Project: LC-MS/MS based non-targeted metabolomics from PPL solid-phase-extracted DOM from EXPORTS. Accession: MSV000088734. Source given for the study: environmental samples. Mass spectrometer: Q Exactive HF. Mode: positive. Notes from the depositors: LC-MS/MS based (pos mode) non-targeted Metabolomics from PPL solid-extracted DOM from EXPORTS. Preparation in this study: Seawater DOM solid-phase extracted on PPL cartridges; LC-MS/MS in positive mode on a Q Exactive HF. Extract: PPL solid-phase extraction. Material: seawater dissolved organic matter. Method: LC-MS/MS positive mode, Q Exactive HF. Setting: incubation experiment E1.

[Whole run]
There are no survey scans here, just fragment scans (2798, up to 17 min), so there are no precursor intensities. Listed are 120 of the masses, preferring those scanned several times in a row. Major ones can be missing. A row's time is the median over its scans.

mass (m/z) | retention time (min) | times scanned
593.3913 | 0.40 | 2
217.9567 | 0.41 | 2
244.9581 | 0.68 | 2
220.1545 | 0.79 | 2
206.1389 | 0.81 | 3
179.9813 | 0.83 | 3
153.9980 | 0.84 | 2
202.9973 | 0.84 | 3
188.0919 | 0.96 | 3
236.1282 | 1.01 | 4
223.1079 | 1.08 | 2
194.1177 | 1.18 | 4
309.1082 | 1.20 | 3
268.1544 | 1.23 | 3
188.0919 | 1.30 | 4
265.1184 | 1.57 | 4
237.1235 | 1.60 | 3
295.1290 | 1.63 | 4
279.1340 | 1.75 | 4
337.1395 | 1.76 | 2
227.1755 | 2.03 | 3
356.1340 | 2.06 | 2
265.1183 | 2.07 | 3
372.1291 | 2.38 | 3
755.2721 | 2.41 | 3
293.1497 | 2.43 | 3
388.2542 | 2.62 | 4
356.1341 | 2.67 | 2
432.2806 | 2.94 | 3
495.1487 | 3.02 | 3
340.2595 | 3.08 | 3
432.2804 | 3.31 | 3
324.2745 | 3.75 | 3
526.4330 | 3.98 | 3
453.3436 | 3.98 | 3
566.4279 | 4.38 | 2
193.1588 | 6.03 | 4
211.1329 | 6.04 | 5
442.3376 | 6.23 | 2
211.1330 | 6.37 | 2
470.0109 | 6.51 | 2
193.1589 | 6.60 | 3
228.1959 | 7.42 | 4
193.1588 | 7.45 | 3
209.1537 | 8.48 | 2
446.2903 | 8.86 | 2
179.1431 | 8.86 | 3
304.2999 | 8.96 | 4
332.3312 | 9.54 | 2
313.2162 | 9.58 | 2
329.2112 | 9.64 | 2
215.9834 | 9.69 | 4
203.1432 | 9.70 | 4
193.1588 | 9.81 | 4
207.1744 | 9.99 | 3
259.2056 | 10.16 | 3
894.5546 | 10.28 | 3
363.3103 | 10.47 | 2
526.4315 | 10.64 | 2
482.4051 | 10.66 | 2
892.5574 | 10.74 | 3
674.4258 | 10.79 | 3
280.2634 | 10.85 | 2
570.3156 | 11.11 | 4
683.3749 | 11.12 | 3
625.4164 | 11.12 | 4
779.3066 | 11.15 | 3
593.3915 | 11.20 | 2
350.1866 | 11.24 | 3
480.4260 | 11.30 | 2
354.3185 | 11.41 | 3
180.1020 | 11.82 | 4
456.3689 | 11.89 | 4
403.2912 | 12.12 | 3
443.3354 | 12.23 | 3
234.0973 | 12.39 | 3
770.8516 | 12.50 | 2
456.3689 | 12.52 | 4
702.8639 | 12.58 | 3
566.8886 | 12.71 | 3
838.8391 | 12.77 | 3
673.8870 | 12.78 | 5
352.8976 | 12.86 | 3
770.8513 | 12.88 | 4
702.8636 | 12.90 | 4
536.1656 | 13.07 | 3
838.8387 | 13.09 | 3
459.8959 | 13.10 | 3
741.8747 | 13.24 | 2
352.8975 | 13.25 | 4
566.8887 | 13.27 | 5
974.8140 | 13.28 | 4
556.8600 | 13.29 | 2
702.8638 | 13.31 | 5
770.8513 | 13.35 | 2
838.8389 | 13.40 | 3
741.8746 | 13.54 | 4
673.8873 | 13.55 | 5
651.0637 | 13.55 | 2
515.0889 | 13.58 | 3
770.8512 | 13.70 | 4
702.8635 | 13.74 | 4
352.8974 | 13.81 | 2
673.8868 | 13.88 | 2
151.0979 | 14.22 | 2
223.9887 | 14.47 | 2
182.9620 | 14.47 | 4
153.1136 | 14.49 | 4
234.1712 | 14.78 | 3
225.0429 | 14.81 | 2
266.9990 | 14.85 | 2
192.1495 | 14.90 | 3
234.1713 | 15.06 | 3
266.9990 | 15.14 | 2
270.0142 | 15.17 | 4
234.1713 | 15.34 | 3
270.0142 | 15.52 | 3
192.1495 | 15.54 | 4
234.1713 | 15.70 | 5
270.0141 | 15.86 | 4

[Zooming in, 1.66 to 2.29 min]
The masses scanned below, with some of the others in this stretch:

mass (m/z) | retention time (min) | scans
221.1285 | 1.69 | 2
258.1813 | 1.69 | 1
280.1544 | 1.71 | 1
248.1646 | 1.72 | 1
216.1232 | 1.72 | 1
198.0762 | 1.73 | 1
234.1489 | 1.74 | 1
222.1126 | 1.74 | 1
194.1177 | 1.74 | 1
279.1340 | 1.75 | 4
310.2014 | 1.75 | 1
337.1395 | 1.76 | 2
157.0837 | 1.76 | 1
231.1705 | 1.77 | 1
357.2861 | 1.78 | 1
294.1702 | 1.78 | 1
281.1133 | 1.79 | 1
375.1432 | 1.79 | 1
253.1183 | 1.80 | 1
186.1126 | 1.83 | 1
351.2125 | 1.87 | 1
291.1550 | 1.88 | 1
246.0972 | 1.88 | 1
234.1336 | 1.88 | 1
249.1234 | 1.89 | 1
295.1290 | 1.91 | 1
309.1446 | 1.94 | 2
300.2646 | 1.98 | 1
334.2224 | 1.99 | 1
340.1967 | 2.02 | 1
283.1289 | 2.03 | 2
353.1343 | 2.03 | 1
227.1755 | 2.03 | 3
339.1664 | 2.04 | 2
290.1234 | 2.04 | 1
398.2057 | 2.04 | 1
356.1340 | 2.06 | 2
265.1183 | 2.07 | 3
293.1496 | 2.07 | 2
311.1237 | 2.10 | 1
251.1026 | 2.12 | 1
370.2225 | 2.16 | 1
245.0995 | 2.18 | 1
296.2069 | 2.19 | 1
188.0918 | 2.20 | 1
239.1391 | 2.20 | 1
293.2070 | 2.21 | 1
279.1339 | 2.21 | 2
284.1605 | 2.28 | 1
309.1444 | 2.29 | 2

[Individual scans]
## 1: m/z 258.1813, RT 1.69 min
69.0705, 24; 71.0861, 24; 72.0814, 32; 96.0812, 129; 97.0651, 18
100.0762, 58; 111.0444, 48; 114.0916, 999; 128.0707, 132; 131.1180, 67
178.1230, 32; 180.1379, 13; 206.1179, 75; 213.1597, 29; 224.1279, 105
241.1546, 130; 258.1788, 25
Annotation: C12H24N3O3+; most likely C12H23N3O3 as [M+H]+. No structure assigned. Likely class: Fatty Acyls.
Ranked candidates for C12H23N3O3 [M+H]+: NC(=O)CCCCCNC(=O)CCCCC(N)=O (in silico): 0.18 | not listed: 0.82
Peaks: 241.1546 C12H21N2O3+ loss of NH3 | 131.1180 C6H15N2O+ | 128.0707 C6H10NO2+ | 114.0916 C6H12NO+ | 111.0444 C6H7O2+ | 100.0762 C5H10NO+ | 96.0812 C6H10N+

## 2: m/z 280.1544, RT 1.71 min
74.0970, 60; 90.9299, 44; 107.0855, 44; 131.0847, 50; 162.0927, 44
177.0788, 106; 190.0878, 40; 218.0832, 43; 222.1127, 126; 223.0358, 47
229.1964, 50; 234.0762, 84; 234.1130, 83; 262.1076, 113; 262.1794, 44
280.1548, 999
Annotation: Tentative composition C15H22NO4+.

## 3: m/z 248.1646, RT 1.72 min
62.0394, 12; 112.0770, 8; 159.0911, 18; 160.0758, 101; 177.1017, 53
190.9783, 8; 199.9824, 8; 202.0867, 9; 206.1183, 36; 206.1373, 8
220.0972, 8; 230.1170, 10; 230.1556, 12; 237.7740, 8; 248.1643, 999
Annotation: Composition C15H22NO2+; not identified further.
Ranked candidates for C15H21NO2 [M+H]+: Ketobemidone, CCC(=O)C1(c2cccc(O)c2)CCN(C)CC1: 0.18 | Naxagolide, CCCN1CCOC2c3cc(O)ccc3CCC21: 0.03 | not listed: 0.79
Peaks: 248.1643 precursor | 206.1183 C12H16NO2+ loss of C3H6 | 160.0758 C10H10NO+ loss of C5H12O | 112.0770 C6H10NO+

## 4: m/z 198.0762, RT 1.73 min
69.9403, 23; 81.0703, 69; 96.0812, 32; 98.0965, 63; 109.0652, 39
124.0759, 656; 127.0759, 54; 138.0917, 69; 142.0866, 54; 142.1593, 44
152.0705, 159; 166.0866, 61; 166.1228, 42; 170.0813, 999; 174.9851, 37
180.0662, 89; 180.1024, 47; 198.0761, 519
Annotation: Composition C9H12NO4+; not identified further.
Peaks: 198.0761 precursor | 180.0662 C9H10NO3+ loss of H2O | 170.0813 C8H12NO3+ loss of CO | 152.0705 C8H10NO2+ loss of CH2O2 | 142.0866 C7H12NO2+ loss of C2O2 | 127.0759 C7H11O2+ loss of C2HNO2 | 124.0759 C7H10NO+ loss of C2H2O3 | 98.0965 C6H12N+ loss of C3O4 | 81.0703 C6H9+

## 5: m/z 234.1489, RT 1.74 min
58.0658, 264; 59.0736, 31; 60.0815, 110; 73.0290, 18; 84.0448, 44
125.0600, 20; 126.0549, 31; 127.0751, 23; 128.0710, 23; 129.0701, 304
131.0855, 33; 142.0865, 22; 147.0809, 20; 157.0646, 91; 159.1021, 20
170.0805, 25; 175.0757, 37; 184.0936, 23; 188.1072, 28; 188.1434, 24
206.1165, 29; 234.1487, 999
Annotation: Composition C14H20NO2+; not identified further.
Peaks: 234.1487 precursor | 188.1434 C13H18N+ loss of CH2O2 | 188.1072 C12H14NO+ loss of C2H6O | 175.0757 C11H11O2+ loss of C3H9N | 157.0646 C11H9O+ | 147.0809 C10H11O+ loss of C4H9NO | 142.0865 C7H12NO2+ loss of C7H8 | 131.0855 C10H11+ | 129.0701 C10H9+ | 128.0710 C6H10NO2+ | 127.0751 C7H11O2+ | 126.0549 C6H8NO2+ | 125.0600 C7H9O2+ | 84.0448 C4H6NO+ | 73.0290 C3H5O2+ | 60.0815 C3H10N+ | 58.0658 C3H8N+

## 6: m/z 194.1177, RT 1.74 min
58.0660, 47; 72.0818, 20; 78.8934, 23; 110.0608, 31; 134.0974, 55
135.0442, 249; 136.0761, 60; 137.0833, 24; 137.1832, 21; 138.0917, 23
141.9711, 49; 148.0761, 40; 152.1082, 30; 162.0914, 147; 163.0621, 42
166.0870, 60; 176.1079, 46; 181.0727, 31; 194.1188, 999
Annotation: Composition C11H16NO2+; not identified further.
Peaks: 194.1188 precursor | 176.1079 C11H14NO+ loss of H2O | 166.0870 C9H12NO2+ loss of C2H4 | 162.0914 C10H12NO+ loss of CH4O | 152.1082 C9H14NO+ loss of C2H2O | 148.0761 C9H10NO+ loss of C2H6O | 138.0917 C8H12NO+ loss of C3H4O | 136.0761 C8H10NO+ loss of C3H6O | 135.0442 C8H7O2+ loss of C3H9N | 134.0974 C9H12N+ loss of C2H4O2 | 110.0608 C6H8NO+ loss of C5H8O | 72.0818 C4H10N+ | 58.0660 C3H8N+

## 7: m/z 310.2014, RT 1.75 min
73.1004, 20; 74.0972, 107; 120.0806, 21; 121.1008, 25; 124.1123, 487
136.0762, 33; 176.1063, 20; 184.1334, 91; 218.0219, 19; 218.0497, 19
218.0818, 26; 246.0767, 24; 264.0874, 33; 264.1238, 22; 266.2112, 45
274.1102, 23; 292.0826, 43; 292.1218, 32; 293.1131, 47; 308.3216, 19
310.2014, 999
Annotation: Composition C17H28NO4+; not identified further.
Peaks: 310.2014 precursor | 266.2112 C16H28NO2+ loss of CO2 | 184.1334 C10H18NO2+ | 136.0762 C8H10NO+ | 124.1123 C8H14N+ | 121.1008 C9H13+ | 120.0806 C8H10N+ | 74.0972 C4H12N+

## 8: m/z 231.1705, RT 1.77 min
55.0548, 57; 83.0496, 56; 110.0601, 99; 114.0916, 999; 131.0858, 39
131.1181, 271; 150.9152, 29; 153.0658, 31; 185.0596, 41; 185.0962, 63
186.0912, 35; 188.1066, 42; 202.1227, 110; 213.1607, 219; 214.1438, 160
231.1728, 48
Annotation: Composition C11H23N2O3+; not identified further.
Ranked candidates for C11H22N2O3 [M+H]+: 6-(5-hydroxypentanoylamino)hexanamide, NC(=O)CCCCCNC(=O)CCCCO: 0.24 | not listed: 0.76
Peaks: 231.1728 precursor | 214.1438 C11H20NO3+ loss of NH3 | 213.1607 C11H21N2O2+ loss of H2O | 131.1181 C6H15N2O+ | 114.0916 C6H12NO+ | 110.0601 C6H8NO+ | 83.0496 C5H7O+ | 55.0548 C4H7+

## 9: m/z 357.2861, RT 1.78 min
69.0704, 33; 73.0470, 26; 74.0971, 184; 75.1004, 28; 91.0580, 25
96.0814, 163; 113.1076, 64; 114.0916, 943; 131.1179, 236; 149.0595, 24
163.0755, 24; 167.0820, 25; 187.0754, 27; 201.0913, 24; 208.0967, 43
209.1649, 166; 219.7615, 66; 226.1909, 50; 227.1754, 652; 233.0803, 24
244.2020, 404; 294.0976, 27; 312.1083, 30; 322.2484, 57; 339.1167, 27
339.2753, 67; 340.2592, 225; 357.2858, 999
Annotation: C18H37N4O3+; most likely C18H36N4O3 as [M+H]+. No structure assigned.
Ranked candidates for C18H36N4O3 [M+H]+: NCCCCCC(=O)NCCCCCC(=O)NCCCCCC(N)=O (in silico): 0.21 | not listed: 0.79
Peaks: 357.2858 precursor | 244.2020 C12H26N3O2+ | 227.1754 C12H23N2O2+ | 209.1649 C12H21N2O+ | 131.1179 C6H15N2O+ | 114.0916 C6H12NO+ | 113.1076 C6H13N2+ | 96.0814 C6H10N+ | 74.0971 C4H12N+

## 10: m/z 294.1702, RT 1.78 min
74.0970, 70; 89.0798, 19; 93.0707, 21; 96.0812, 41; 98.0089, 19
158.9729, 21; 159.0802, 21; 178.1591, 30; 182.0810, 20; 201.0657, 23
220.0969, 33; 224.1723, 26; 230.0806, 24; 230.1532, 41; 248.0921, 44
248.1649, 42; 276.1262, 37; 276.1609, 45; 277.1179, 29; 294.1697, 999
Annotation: Composition C16H24NO4+; not identified further.
Peaks: 294.1697 precursor | 276.1609 C16H22NO3+ loss of H2O | 248.1649 C15H22NO2+ loss of CH2O2 | 220.0969 C12H14NO3+ loss of C4H10O | 182.0810 C9H12NO3+ | 178.1591 C12H20N+ | 159.0802 C11H11O+ | 96.0812 C6H10N+ | 93.0707 C7H9+ | 74.0970 C4H12N+

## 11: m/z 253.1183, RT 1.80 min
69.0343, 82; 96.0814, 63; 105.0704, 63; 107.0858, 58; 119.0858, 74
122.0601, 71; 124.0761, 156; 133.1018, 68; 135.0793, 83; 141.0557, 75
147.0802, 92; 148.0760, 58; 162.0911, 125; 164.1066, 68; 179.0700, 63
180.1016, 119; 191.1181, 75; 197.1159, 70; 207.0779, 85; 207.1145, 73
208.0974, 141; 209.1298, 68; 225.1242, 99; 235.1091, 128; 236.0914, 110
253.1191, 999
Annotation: Composition C12H17N2O4+; not identified further.
Ranked candidates: Hypoglycin B, C=C1CC1CC(NC(=O)CCC(N)C(=O)O)C(=O)O as [M+H-H2O]+: 0.07 | 3-[4-(2,5-dioxopyrrolidin-3-yl)butyl]pyrrolidine-2,5-dione, O=C1CC(CCCCC2CC(=O)NC2=O)C(=O)N1 as [M+H]+: 0.03 | not listed: 0.90
Peaks: 253.1191 precursor | 235.1091 C12H15N2O3+ loss of H2O | 225.1242 C11H17N2O3+ loss of CO | 209.1298 C11H17N2O2+ loss of CO2 | 208.0974 C11H14NO3+ loss of CH3NO | 207.0779 C10H11N2O3+ loss of C2H6O | 191.1181 C11H15N2O+ loss of CH2O3 | 180.1016 C10H14NO2+ loss of C2H3NO2 | 179.0700 C10H11O3+ loss of C2H6N2O | 164.1066 C10H14NO+ loss of C2H3NO3 | 162.0911 C10H12NO+ loss of C2H5NO3 | 148.0760 C9H10NO+ | 147.0802 C10H11O+ | 141.0557 C7H9O3+ | 133.1018 C10H13+ | 124.0761 C7H10NO+ | 122.0601 C7H8NO+ | 119.0858 C9H11+ | 107.0858 C8H11+ | 105.0704 C8H9+ | 96.0814 C6H10N+ | 69.0343 C4H5O+

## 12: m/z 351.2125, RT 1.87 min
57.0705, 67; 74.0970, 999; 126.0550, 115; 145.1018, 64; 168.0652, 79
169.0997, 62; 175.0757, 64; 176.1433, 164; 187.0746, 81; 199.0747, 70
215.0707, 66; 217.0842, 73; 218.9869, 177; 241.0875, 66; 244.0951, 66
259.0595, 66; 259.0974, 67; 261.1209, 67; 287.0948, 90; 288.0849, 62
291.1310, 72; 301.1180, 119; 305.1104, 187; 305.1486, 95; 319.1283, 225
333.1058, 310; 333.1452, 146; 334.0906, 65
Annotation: Low-mass fragments fit 145.1018 C11H13+, 126.0550 C6H8NO2+, 74.0970 C4H12N+, 57.0705 C4H9+. No confident formula. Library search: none.

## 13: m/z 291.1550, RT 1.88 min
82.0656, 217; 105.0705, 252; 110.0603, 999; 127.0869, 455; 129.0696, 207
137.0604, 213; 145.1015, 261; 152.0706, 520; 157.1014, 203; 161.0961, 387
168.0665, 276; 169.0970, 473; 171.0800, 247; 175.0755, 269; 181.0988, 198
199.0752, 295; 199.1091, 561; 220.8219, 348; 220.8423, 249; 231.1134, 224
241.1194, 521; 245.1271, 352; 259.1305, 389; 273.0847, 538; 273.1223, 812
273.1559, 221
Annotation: C12H23N2O6+; most likely C12H22N2O6 as [M+H]+. No structure assigned.
Peaks: 273.1223 C12H19NO6+• | 259.1305 C11H19N2O5+ loss of CH4O | 241.1194 C11H17N2O4+ | 199.1091 C9H15N2O3+ loss of C3H8O3 | 175.0755 C11H11O2+ | 169.0970 C8H13N2O2+ | 161.0961 C11H13O+ | 152.0706 C8H10NO2+ | 145.1015 C11H13+ | 137.0604 C8H9O2+ | 129.0696 C10H9+ | 127.0869 C6H11N2O+ | 110.0603 C6H8NO+ | 105.0705 C8H9+ | 82.0656 C5H8N+

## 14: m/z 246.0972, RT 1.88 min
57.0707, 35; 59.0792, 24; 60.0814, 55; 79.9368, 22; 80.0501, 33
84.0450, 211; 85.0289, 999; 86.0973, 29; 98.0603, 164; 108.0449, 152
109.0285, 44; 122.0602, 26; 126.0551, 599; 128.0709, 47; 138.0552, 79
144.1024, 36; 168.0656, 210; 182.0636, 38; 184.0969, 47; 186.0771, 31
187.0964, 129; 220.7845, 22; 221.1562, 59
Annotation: Composition C10H16NO6+; not identified further.
Ranked candidates for C10H17NO7 [M+H-H2O]+: CC(=O)NC1C(O)OC(COC(C)=O)C(O)C1O: 0.10 | CC(=O)N(C(C)=O)C1C(O)OC(CO)C(O)C1O: 0.09 | CC(=O)NC1C(O)OC(CO)C(OC(C)=O)C1O: 0.04 | not listed: 0.77
Peaks: 187.0964 C9H15O4+ loss of CHNO2 | 184.0969 C9H14NO3+ loss of CH2O3 | 168.0656 C8H10NO3+ loss of C2H6O3 | 138.0552 C7H8NO2+ | 128.0709 C6H10NO2+ | 126.0551 C6H8NO2+ | 109.0285 C6H5O2+ | 108.0449 C6H6NO+ | 98.0603 C5H8NO+ | 85.0289 C4H5O2+ | 84.0450 C4H6NO+ | 60.0814 C3H10N+

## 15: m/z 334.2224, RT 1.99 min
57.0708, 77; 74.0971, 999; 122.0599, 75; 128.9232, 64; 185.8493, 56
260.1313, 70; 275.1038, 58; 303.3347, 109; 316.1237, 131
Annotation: Tentative composition C16H32NO6+. Another ion of the same compound would help confirm this.
Peaks: 122.0599 C7H8NO+ | 74.0971 C4H12N+ | 57.0708 C4H9+

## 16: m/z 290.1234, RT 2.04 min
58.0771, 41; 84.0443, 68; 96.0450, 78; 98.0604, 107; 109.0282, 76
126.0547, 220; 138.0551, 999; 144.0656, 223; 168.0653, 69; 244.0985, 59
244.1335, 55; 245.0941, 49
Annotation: Composition C12H20NO7+; not identified further. Likely class: Organooxygen compounds.
Ranked candidates for C12H19NO7 [M+H]+: C=C(C)C(=O)OC1OC(CO)C(O)C(O)C1NC(C)=O: 0.13 | CC(=O)N(C(=O)C1CC1)C1C(O)OC(CO)C(O)C1O (in silico): 0.04 | C=C(C)C(=O)OCC1OC(O)C(NC(C)=O)C(O)C1O: 0.03 | not listed: 0.80
Peaks: 168.0653 C8H10NO3+ | 144.0656 C6H10NO3+ | 138.0551 C7H8NO2+ | 126.0547 C6H8NO2+ | 109.0282 C6H5O2+ | 98.0604 C5H8NO+ | 96.0450 C5H6NO+ | 84.0443 C4H6NO+

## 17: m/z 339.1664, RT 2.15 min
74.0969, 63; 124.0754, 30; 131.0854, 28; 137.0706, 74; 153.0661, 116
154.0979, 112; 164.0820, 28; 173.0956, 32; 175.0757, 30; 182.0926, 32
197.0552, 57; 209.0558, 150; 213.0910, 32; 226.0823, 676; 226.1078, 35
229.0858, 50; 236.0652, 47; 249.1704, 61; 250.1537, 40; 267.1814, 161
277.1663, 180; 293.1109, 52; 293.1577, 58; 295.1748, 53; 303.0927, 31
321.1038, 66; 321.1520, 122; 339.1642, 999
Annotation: Candidate ion formulas, none certain: C15H23N4O5+, score 0.86. The first would be C15H22N4O5 as [M+H]+. If C15H23N4O5+: assigned product ions: 277.1663 C14H21N4O2+, 267.1814 C13H23N4O2+, 226.1078 C11H16NO4+, 226.0823 C9H12N3O4+, 209.0558 C9H9N2O4+, 182.0926 C8H12N3O2+, 175.0757 C11H11O2+, 164.0820 C8H10N3O+, 154.0979 C7H12N3O+, 153.0661 C7H9N2O2+, 137.0706 C7H9N2O+, 131.0854 C10H11+, 124.0754 C7H10NO+, 74.0969 C4H12N+. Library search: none.

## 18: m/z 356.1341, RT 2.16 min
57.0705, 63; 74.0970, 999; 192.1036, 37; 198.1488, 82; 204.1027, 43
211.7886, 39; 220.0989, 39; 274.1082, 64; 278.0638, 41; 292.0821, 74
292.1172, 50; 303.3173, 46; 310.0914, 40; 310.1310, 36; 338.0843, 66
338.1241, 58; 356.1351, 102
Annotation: Tentative composition C16H22NO8+.
Peaks: 356.1351 precursor | 338.1241 C16H20NO7+ loss of H2O | 292.0821 C14H14NO6+ | 274.1082 C15H16NO4+ | 204.1027 C12H14NO2+ | 74.0970 C4H12N+ | 57.0705 C4H9+

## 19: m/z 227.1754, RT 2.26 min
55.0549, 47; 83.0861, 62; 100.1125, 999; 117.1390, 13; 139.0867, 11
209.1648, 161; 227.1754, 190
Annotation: Composition C12H23N2O2+; not identified further.
Peaks: 227.1754 precursor | 209.1648 C12H21N2O+ loss of H2O | 100.1125 C6H14N+ | 83.0861 C6H11+ | 55.0549 C4H7+

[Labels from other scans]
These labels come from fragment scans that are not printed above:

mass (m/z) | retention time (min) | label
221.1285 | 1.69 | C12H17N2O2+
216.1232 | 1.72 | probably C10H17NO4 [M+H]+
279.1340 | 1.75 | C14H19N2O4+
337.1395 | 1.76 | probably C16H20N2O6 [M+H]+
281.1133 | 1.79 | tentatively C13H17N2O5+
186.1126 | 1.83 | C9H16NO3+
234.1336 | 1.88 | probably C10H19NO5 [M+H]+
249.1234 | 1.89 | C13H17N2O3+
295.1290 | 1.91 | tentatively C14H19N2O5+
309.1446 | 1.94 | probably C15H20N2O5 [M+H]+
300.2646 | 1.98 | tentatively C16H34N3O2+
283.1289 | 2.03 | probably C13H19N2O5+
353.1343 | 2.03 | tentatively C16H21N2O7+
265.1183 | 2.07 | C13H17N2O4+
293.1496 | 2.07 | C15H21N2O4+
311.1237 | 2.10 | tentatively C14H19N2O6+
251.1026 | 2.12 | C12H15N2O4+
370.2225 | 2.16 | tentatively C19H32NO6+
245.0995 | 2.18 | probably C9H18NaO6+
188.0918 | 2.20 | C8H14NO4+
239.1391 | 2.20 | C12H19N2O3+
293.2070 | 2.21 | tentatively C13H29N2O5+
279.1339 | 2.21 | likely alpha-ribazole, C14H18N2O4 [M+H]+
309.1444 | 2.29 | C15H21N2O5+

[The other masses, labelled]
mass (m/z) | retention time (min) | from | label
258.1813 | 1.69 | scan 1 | probably C12H23N3O3 [M+H]+
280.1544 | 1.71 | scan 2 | tentatively C15H22NO4+
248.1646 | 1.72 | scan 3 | C15H22NO2+
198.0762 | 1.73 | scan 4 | C9H12NO4+
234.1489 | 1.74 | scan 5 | C14H20NO2+
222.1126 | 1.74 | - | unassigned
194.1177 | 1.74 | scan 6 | C11H16NO2+
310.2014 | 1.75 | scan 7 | C17H28NO4+
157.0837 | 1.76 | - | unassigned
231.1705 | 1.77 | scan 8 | C11H23N2O3+
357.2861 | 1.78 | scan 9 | probably C18H36N4O3 [M+H]+
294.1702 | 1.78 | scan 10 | C16H24NO4+
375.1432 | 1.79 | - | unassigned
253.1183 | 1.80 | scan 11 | C12H17N2O4+
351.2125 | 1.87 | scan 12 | unassigned
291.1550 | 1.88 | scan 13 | probably C12H22N2O6 [M+H]+
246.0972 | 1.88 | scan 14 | C10H16NO6+
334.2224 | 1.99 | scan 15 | tentatively C16H32NO6+
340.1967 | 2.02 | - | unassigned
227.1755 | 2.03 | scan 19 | C12H23N2O2+
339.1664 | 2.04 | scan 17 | unassigned
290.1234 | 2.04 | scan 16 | C12H20NO7+
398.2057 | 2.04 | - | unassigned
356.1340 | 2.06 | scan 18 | tentatively C16H22NO8+
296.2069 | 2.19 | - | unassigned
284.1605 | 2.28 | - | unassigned